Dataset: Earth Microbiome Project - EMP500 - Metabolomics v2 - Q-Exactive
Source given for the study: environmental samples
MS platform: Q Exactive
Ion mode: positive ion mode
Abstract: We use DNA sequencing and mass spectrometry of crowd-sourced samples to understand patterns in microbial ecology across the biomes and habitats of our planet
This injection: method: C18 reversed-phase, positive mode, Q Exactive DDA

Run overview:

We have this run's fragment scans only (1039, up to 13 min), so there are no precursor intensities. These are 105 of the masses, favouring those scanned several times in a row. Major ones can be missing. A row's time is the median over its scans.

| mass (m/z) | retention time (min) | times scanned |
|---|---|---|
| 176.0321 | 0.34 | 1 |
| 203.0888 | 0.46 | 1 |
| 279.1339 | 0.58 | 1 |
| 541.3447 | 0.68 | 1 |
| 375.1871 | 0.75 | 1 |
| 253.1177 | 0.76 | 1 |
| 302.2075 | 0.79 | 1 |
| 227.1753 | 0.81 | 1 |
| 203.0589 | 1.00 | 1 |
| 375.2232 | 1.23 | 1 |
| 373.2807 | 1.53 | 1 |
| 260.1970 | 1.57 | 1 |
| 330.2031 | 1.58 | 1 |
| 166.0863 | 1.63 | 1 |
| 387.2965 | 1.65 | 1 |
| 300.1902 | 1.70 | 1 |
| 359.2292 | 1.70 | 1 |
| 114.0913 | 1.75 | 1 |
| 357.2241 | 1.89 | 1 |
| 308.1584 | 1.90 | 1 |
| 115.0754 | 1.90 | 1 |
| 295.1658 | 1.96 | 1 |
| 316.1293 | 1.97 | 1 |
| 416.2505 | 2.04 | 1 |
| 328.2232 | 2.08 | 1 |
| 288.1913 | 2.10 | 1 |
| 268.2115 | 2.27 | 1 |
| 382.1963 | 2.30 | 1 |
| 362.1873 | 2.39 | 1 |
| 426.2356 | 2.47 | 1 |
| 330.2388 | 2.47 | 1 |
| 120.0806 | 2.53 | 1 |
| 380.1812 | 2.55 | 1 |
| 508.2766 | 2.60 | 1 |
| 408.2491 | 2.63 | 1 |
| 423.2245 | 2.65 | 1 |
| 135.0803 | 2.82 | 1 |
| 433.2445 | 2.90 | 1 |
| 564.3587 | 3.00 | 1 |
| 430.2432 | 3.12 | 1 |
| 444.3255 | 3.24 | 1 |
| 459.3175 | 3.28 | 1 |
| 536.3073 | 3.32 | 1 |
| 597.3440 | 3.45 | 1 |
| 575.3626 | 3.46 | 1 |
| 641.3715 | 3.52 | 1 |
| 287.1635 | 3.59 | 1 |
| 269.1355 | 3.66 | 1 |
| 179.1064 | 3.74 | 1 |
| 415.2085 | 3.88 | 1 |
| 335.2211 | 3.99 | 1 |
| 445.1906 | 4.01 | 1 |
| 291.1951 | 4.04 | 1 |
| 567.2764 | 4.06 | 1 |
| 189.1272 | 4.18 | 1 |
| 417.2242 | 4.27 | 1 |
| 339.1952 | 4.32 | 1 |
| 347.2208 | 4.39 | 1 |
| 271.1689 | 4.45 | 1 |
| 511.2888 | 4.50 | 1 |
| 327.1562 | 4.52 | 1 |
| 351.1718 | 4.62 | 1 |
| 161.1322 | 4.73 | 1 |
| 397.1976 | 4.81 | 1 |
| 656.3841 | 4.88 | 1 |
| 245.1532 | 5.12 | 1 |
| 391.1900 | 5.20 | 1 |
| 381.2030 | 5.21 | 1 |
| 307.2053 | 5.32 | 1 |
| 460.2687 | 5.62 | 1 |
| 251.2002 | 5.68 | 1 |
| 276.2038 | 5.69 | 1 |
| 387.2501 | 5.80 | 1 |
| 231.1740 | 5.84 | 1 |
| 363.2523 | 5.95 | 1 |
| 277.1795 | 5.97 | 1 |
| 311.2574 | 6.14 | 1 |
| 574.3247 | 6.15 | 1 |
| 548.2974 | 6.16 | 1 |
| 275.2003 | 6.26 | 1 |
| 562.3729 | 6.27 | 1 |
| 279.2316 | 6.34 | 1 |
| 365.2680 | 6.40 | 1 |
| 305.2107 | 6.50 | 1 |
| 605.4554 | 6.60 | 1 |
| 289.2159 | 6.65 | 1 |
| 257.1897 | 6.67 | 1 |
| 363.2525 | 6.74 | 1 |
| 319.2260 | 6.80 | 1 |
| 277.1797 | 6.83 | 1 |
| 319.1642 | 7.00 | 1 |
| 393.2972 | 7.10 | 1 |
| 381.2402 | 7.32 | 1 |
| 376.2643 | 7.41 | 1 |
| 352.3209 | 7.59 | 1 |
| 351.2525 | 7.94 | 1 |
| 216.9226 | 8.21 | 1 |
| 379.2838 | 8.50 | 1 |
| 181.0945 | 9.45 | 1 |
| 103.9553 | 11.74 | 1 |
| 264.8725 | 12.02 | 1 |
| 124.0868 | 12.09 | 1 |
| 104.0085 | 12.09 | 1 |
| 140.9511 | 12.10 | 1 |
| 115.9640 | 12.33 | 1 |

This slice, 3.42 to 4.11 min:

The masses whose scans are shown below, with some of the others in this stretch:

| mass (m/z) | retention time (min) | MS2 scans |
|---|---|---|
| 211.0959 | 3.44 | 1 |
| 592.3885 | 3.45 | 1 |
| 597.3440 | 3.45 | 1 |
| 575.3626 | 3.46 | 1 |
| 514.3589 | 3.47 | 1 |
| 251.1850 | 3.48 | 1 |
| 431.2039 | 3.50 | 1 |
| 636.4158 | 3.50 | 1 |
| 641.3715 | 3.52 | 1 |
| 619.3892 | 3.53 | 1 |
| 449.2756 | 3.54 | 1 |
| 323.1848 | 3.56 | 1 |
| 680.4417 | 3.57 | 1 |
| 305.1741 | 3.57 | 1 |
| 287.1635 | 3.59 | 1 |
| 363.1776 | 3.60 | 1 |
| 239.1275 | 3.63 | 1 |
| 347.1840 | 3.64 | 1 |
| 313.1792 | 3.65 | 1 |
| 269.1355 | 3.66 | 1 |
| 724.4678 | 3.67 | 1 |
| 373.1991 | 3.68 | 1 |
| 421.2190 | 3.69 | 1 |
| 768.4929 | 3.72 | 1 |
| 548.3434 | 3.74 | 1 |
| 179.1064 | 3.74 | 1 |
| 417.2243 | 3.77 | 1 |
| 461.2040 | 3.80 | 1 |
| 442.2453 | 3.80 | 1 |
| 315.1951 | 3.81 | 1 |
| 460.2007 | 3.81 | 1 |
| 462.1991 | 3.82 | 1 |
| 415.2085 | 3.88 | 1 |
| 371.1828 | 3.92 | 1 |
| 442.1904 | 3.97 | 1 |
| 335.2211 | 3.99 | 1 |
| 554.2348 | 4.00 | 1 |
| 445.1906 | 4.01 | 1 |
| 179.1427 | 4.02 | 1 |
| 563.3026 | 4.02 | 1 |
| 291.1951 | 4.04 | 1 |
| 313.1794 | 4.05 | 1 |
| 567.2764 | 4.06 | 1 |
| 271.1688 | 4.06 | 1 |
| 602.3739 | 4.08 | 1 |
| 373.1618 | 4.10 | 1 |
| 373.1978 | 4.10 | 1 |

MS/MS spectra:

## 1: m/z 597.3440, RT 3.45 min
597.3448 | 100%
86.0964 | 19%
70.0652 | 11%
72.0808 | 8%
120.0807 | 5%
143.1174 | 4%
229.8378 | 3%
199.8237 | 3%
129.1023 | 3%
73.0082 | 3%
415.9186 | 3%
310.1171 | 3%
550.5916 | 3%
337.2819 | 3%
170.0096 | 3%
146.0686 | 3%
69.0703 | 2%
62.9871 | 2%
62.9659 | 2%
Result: Low-mass fragments fit 143.1174 C7H15N2O+, 129.1023 C6H13N2O+, 120.0807 C8H10N+, 86.0964 C5H12N+, 72.0808 C4H10N+, 70.0652 C4H8N+, 69.0703 C5H9+. No confident formula. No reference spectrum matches.

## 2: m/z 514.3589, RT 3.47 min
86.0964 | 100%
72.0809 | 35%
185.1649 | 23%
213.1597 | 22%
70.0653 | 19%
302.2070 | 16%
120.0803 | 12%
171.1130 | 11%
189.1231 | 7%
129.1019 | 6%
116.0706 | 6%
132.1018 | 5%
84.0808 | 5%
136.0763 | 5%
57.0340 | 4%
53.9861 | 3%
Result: Likely formula C25H47N5O6 ([M+H]+, ion C25H48N5O6+). Confidence 0.98.
Annotated peaks: 302.2070 C14H28N3O4+ | 213.1597 C11H21N2O2+ | 189.1231 C8H17N2O3+ | 185.1649 C10H21N2O+ | 171.1130 C8H15N2O2+ | 136.0763 C8H10NO+ | 132.1018 C6H14NO2+ | 129.1019 C6H13N2O+ | 120.0803 C8H10N+ | 116.0706 C5H10NO2+ | 86.0964 C5H12N+ | 84.0808 C5H10N+ | 72.0809 C4H10N+ | 70.0653 C4H8N+ | 57.0340 C3H5O+

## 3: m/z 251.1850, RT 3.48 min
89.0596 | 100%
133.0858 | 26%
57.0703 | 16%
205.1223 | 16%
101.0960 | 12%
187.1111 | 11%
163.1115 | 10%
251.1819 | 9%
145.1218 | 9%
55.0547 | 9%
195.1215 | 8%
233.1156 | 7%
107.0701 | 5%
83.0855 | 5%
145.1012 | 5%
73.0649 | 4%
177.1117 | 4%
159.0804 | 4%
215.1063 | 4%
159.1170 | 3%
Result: Level 3: C12H26O5 | [M+H]+ | Tetraethyleneglycol monobutyl ether or isomer | CCCCOCCOCCOCCOCCO.
Annotated peaks: 177.1117 C8H17O4+ loss of C4H10O | 145.1218 C8H17O2+ | 133.0858 C6H13O3+ | 107.0701 C4H11O3+ | 101.0960 C6H13O+ | 89.0596 C4H9O2+ | 83.0855 C6H11+ | 73.0649 C4H9O+ | 57.0703 C4H9+ | 55.0547 C4H7+

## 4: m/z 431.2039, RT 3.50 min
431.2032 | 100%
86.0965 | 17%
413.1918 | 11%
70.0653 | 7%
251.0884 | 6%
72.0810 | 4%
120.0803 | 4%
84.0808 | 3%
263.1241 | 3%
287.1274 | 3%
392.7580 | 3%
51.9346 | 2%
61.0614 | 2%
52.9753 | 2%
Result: Low-mass fragments fit 120.0803 C8H10N+, 86.0965 C5H12N+, 84.0808 C5H10N+, 72.0810 C4H10N+, 70.0653 C4H8N+. No confident formula. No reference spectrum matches.

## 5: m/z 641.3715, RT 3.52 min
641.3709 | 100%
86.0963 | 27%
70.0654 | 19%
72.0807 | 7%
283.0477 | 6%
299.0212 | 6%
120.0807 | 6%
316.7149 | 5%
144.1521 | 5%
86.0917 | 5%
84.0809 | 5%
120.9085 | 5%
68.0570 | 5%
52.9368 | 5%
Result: Low-mass fragments fit 120.0807 C8H10N+, 86.0963 C5H12N+, 84.0809 C5H10N+, 72.0807 C4H10N+, 70.0654 C4H8N+. No confident formula. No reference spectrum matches.

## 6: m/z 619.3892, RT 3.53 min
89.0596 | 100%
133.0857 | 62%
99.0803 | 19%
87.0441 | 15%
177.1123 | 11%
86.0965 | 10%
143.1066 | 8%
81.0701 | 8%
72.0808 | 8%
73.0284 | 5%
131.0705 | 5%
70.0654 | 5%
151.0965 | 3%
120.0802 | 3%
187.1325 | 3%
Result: Low-mass fragments fit 143.1066 C8H15O2+, 133.0857 C6H13O3+, 99.0803 C6H11O+, 89.0596 C4H9O2+, 87.0441 C4H7O2+, 86.0965 C5H12N+, 81.0701 C6H9+, 73.0284 C3H5O2+, 72.0808 C4H10N+. No confident formula. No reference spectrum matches.

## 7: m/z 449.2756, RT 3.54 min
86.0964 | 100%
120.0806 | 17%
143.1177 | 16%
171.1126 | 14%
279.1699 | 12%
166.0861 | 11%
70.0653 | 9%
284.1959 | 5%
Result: Likely formula C23H36N4O5 ([M+H]+, ion C23H37N4O5+). Confidence 0.99.
Annotated peaks: 284.1959 C14H26N3O3+ | 279.1699 C15H23N2O3+ | 171.1126 C8H15N2O2+ | 166.0861 C9H12NO2+ | 143.1177 C7H15N2O+ | 120.0806 C8H10N+ | 86.0964 C5H12N+ | 70.0653 C4H8N+

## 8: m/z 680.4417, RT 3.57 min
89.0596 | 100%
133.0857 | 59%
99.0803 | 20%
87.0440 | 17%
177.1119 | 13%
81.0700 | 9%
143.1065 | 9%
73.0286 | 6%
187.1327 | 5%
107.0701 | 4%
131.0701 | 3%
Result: [M+NH4]+ of C30H62O15; a weak lead is OCCOCCOCCOCCOCCOCCOCCCCOCCOCCOCCOCCOCCOCCOCCO or something close to it. Confidence 0.52. Likely class: Organooxygen compounds.
Annotated peaks: 187.1327 C10H19O3+ | 177.1119 C8H17O4+ | 143.1065 C8H15O2+ | 133.0857 C6H13O3+ | 99.0803 C6H11O+ | 89.0596 C4H9O2+ | 87.0440 C4H7O2+ | 81.0700 C6H9+ | 73.0286 C3H5O2+

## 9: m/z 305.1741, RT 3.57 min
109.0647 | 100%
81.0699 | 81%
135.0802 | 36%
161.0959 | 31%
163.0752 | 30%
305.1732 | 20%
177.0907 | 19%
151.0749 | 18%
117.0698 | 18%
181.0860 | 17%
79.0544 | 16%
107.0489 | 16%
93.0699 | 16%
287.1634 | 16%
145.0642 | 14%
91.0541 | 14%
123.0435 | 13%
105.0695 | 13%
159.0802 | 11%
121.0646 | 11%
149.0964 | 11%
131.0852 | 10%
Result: Level 3: related to the [M+H]+ ion of 7-Keto-dehydroepiandrosterone, CC12CCC3C(C(=O)C=C4CC(O)CCC43C)C1CCC2=O, with +O -CH2 (+1.9793 Da). (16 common, 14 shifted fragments) Likely C18H24O4, observed as [M+H]+. The link is tentative.
Annotated peaks: 305.1732 C18H25O4+ (precursor) | 287.1634 C18H23O3+ loss of H2O | 177.0907 C11H13O2+ | 161.0959 C11H13O+ | 159.0802 C11H11O+ | 151.0749 C9H11O2+ | 149.0964 C10H13O+ | 135.0802 C9H11O+ | 131.0852 C10H11+ | 123.0435 C7H7O2+ | 121.0646 C8H9O+ | 117.0698 C9H9+ | 109.0647 C7H9O+ | 107.0489 C7H7O+ | 105.0695 C8H9+ | 93.0699 C7H9+ | 91.0541 C7H7+ | 81.0699 C6H9+ | 79.0544 C6H7+

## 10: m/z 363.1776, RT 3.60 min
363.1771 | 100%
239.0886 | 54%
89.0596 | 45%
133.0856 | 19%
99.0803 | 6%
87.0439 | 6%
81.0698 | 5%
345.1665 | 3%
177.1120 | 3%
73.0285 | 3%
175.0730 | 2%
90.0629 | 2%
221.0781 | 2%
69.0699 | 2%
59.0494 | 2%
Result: Tentative composition C18H28NaO6+. Confidence 0.61.
Annotated peaks: 363.1771 C18H28NaO6+ (precursor) | 345.1665 C18H26NaO5+ loss of H2O | 239.0886 C10H16NaO5+ | 177.1120 C8H17O4+ | 133.0856 C6H13O3+ | 99.0803 C6H11O+ | 89.0596 C4H9O2+ | 87.0439 C4H7O2+ | 81.0698 C6H9+ | 73.0285 C3H5O2+

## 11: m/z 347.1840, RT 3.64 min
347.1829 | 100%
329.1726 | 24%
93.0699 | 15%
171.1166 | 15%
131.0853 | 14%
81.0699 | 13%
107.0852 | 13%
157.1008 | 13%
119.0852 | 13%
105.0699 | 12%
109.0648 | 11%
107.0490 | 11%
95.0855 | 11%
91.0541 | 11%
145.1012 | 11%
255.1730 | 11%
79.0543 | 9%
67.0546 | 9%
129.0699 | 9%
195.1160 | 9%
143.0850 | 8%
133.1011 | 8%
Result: Tentative composition C20H27O5+. Confidence 0.53.
Annotated peaks: 347.1829 C20H27O5+ (precursor) | 195.1160 C15H15+ | 171.1166 C13H15+ | 157.1008 C12H13+ | 145.1012 C11H13+ | 143.0850 C11H11+ | 133.1011 C10H13+ | 131.0853 C10H11+ | 129.0699 C10H9+ | 119.0852 C9H11+ | 109.0648 C7H9O+ | 107.0852 C8H11+ | 107.0490 C7H7O+ | 105.0699 C8H9+ | 95.0855 C7H11+ | 93.0699 C7H9+ | 91.0541 C7H7+ | 81.0699 C6H9+ | 79.0543 C6H7+ | 67.0546 C5H7+

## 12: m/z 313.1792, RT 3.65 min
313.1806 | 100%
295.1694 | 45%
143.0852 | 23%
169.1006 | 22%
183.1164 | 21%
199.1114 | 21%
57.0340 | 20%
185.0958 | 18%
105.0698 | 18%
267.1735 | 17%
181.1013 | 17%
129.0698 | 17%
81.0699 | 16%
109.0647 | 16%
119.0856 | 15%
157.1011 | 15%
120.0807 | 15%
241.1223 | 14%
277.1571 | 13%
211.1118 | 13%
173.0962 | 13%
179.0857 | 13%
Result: Neutral losses: H2O to 295.1694, 2 H2O to 277.1571, CH2O2 to 267.1735. Low-mass fragments fit 169.1006 C13H13+, 157.1011 C12H13+, 143.0852 C11H11+, 129.0698 C10H9+, 120.0807 C8H10N+, 119.0856 C9H11+, 109.0647 C7H9O+, 105.0698 C8H9+, 81.0699 C6H9+, 57.0340 C3H5O+. No confident formula. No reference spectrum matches.

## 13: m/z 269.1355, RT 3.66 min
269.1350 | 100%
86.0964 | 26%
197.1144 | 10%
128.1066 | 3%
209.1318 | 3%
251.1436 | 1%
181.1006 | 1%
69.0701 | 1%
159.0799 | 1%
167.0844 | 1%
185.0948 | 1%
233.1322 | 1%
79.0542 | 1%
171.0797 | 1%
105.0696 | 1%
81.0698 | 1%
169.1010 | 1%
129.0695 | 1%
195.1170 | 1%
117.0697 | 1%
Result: Low-mass fragments fit 128.1066 C7H14NO+, 86.0964 C5H12N+, 69.0701 C5H9+. No confident formula. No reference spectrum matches.

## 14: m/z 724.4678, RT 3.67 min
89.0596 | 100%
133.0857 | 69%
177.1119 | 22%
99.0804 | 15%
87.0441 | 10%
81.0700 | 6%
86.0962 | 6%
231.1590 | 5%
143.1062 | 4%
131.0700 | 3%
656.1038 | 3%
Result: Likely formula C32H66O16 ([M+NH4]+, ion C32H70NO16+). Confidence 0.78. Likely class: Organooxygen compounds.
Annotated peaks: 231.1590 C12H23O4+ | 177.1119 C8H17O4+ | 143.1062 C8H15O2+ | 133.0857 C6H13O3+ | 99.0804 C6H11O+ | 89.0596 C4H9O2+ | 87.0441 C4H7O2+ | 81.0700 C6H9+

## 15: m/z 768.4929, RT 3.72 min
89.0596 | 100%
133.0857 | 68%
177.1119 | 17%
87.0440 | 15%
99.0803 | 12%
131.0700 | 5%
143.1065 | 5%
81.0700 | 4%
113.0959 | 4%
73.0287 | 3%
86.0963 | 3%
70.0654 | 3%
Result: Likely formula C34H70O17 ([M+NH4]+, ion C34H74NO17+). Confidence 0.91. Likely class: Organooxygen compounds.
Chance of each structure for C34H70O17 [M+NH4]+: CCC(CO)(COCCOCCOCCOCCOCCOCCOCCO)COCCOCCOCCOCCOCCOCCOCCO (in silico) (7%) | CCC(COCCOCCOCCOCCO)(COCCOCCOCCOCCOCCO)COCCOCCOCCOCCOCCO (in silico) (4%) | not listed (89%)
Annotated peaks: 177.1119 C8H17O4+ | 143.1065 C8H15O2+ | 133.0857 C6H13O3+ | 131.0700 C6H11O3+ | 113.0959 C7H13O+ | 99.0803 C6H11O+ | 89.0596 C4H9O2+ | 87.0440 C4H7O2+ | 81.0700 C6H9+

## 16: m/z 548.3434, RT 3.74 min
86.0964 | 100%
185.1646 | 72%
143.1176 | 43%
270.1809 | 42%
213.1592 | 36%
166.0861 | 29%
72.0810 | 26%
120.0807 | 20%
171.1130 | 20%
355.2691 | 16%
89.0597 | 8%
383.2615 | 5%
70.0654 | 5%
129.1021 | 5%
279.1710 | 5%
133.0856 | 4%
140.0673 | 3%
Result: Likely formula C28H45N5O6 ([M+H]+, ion C28H46N5O6+). Confidence 0.99. Likely class: Polypeptides.
Annotated peaks: 355.2691 C18H35N4O3+ | 279.1710 C15H23N2O3+ | 270.1809 C13H24N3O3+ | 213.1592 C11H21N2O2+ | 185.1646 C10H21N2O+ | 171.1130 C8H15N2O2+ | 166.0861 C9H12NO2+ | 143.1176 C7H15N2O+ | 129.1021 C6H13N2O+ | 120.0807 C8H10N+ | 86.0964 C5H12N+ | 72.0810 C4H10N+ | 70.0654 C4H8N+

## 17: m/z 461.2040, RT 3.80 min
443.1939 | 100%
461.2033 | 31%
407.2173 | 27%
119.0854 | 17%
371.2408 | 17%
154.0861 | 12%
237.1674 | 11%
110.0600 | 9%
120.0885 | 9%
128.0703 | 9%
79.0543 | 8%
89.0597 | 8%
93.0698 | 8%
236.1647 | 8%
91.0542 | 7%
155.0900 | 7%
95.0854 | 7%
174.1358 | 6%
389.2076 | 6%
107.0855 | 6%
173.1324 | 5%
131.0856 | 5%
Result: Neutral losses: H2O to 443.1939. Low-mass fragments fit 154.0861 C8H12NO2+, 128.0703 C6H10NO2+, 119.0854 C9H11+, 110.0600 C6H8NO+, 107.0855 C8H11+, 95.0854 C7H11+, 93.0698 C7H9+, 91.0542 C7H7+, 89.0597 C4H9O2+, 79.0543 C6H7+. No confident formula. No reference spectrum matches.

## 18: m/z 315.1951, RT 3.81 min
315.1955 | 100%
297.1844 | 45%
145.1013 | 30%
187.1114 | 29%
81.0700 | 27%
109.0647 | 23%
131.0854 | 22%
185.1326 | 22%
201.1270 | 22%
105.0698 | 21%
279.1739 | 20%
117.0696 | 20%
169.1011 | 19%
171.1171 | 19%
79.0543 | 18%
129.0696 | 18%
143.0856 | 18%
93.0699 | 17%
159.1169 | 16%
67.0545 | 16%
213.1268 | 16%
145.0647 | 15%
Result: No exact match. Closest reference: FA 20:5;O ([M+H-H2O]+ 301.2162), shifted by +13.9793 (+O -H2). 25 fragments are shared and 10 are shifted. Ion formula C20H27O3+. Reads as CH2 oxidized to a carbonyl. The link is tentative.
Annotated peaks: 315.1955 C20H27O3+ (precursor) | 297.1844 C20H25O2+ loss of H2O | 279.1739 C20H23O+ loss of 2 H2O | 213.1268 C15H17O+ | 201.1270 C14H17O+ | 187.1114 C13H15O+ | 185.1326 C14H17+ | 171.1171 C13H15+ | 169.1011 C13H13+ | 159.1169 C12H15+ | 145.1013 C11H13+ | 145.0647 C10H9O+ | 143.0856 C11H11+ | 131.0854 C10H11+ | 129.0696 C10H9+ | 117.0696 C9H9+ | 109.0647 C7H9O+ | 105.0698 C8H9+ | 93.0699 C7H9+ | 81.0700 C6H9+ | 79.0543 C6H7+ | 67.0545 C5H7+

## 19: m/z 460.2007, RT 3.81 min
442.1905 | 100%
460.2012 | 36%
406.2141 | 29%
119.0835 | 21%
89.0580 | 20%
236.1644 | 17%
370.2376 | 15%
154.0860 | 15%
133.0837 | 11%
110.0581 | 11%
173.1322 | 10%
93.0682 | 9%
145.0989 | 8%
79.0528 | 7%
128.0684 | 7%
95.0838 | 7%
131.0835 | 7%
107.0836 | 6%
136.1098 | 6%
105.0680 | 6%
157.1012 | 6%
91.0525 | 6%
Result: Neutral losses: H2O to 442.1905. Low-mass fragments fit 173.1322 C13H17+, 157.1012 C12H13+, 154.0860 C8H12NO2+. No confident formula. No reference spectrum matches.

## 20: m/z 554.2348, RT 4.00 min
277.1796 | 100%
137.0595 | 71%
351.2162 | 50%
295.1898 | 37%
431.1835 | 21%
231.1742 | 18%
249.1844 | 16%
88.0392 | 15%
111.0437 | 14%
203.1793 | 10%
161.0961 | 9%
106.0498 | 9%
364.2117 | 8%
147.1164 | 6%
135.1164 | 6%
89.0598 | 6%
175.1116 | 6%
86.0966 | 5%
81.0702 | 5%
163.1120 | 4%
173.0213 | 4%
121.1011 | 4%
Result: Low-mass fragments fit 147.1164 C11H15+, 135.1164 C10H15+, 111.0437 C6H7O2+, 106.0498 C3H8NO3+, 89.0598 C4H9O2+, 88.0392 C3H6NO2+, 86.0966 C5H12N+. Candidate ion formulas, none certain: C23H41NO12P+, score 0.23. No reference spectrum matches.

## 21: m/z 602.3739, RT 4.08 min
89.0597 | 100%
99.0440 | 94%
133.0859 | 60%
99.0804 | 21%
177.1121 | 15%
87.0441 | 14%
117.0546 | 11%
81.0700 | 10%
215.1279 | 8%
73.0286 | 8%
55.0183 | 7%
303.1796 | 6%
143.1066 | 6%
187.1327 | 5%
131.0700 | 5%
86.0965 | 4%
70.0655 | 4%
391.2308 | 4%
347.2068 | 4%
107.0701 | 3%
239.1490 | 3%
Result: Likely formula C27H52O13 ([M+NH4]+, ion C27H56NO13+). Confidence 0.98.
Annotated peaks: 303.1796 C15H27O6+ | 215.1279 C11H19O4+ | 187.1327 C10H19O3+ | 177.1121 C8H17O4+ | 143.1066 C8H15O2+ | 133.0859 C6H13O3+ | 131.0700 C6H11O3+ | 117.0546 C5H9O3+ | 99.0804 C6H11O+ | 99.0440 C5H7O2+ | 89.0597 C4H9O2+ | 87.0441 C4H7O2+ | 81.0700 C6H9+ | 73.0286 C3H5O2+ | 55.0183 C3H3O+

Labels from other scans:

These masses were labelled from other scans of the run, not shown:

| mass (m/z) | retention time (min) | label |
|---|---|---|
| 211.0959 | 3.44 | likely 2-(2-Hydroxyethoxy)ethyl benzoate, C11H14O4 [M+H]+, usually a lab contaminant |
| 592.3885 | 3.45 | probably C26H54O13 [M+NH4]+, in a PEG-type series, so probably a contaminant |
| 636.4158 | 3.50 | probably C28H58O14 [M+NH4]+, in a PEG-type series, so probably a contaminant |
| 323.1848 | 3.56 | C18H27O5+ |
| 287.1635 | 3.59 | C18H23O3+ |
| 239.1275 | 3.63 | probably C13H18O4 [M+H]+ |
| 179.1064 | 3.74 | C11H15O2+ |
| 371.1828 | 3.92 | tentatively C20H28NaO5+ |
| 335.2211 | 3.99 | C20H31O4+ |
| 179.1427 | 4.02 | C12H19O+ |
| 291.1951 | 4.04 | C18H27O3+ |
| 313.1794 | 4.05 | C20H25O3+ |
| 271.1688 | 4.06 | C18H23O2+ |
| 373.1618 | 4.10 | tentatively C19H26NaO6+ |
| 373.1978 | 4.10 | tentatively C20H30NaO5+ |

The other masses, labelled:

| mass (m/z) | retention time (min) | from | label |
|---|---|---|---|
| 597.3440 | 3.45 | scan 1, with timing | probably [M+Na]+ of the molecule that gives 592.3885 (C26H54O13), in a PEG-type series, so probably a contaminant |
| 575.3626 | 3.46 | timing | probably [M+H]+ of the molecule that gives 592.3885 (C26H54O13), in a PEG-type series, so probably a contaminant |
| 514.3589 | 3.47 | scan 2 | probably C25H47N5O6 [M+H]+ |
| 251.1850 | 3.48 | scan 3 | tentatively Tetraethyleneglycol monobutyl ether or an isomer, C12H26O5 [M+H]+, usually a lab contaminant |
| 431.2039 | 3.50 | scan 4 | not assigned |
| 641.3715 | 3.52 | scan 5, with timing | probably [M+Na]+ of the molecule that gives 636.4158 (C28H58O14), in a PEG-type series, so probably a contaminant |
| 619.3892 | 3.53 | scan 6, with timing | probably [M+H]+ of the molecule that gives 636.4158 (C28H58O14), in a PEG-type series, so probably a contaminant |
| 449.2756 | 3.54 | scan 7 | probably C23H36N4O5 [M+H]+ |
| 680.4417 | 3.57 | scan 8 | tentatively OCCOCCOCCOCCOCCOCCOCCCCOCCOCCOCCOCCOCCOCCOCCO or an isomer, C30H62O15 [M+NH4]+, usually a lab contaminant |
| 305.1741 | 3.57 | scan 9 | probably C18H24O4 [M+H]+ |
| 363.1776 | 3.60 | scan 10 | tentatively C18H28NaO6+ |
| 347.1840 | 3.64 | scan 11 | tentatively C20H27O5+ |
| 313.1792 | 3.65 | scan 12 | not assigned |
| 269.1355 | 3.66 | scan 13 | not assigned |
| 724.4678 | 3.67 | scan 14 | probably C32H66O16 [M+NH4]+, in a PEG-type series, so probably a contaminant |
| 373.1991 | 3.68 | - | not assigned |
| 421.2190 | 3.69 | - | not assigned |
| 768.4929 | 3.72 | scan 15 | probably C34H70O17 [M+NH4]+, in a PEG-type series, so probably a contaminant |
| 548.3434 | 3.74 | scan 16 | probably C28H45N5O6 [M+H]+ |
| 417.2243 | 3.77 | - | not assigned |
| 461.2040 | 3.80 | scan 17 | not assigned |
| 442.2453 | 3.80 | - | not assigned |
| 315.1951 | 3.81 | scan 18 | C20H27O3+ |
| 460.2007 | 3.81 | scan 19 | not assigned |
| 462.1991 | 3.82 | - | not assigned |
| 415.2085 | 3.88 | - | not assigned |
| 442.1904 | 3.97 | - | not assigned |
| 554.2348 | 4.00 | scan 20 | not assigned |
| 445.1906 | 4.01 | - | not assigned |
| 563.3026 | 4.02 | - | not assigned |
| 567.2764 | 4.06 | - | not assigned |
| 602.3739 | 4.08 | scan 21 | probably C27H52O13 [M+NH4]+ |

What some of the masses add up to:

- At 3.45 min, 3 masses probably come from one molecule, C26H54O13, in a PEG-type series, so probably a contaminant: 592.3885 [M+NH4]+, 575.3626 [M+H]+ and 597.3440 [M+Na]+.
- At 3.50 min, 3 masses probably come from one molecule, C28H58O14, in a PEG-type series, so probably a contaminant: 636.4158 [M+NH4]+, 619.3892 [M+H]+ and 641.3715 [M+Na]+.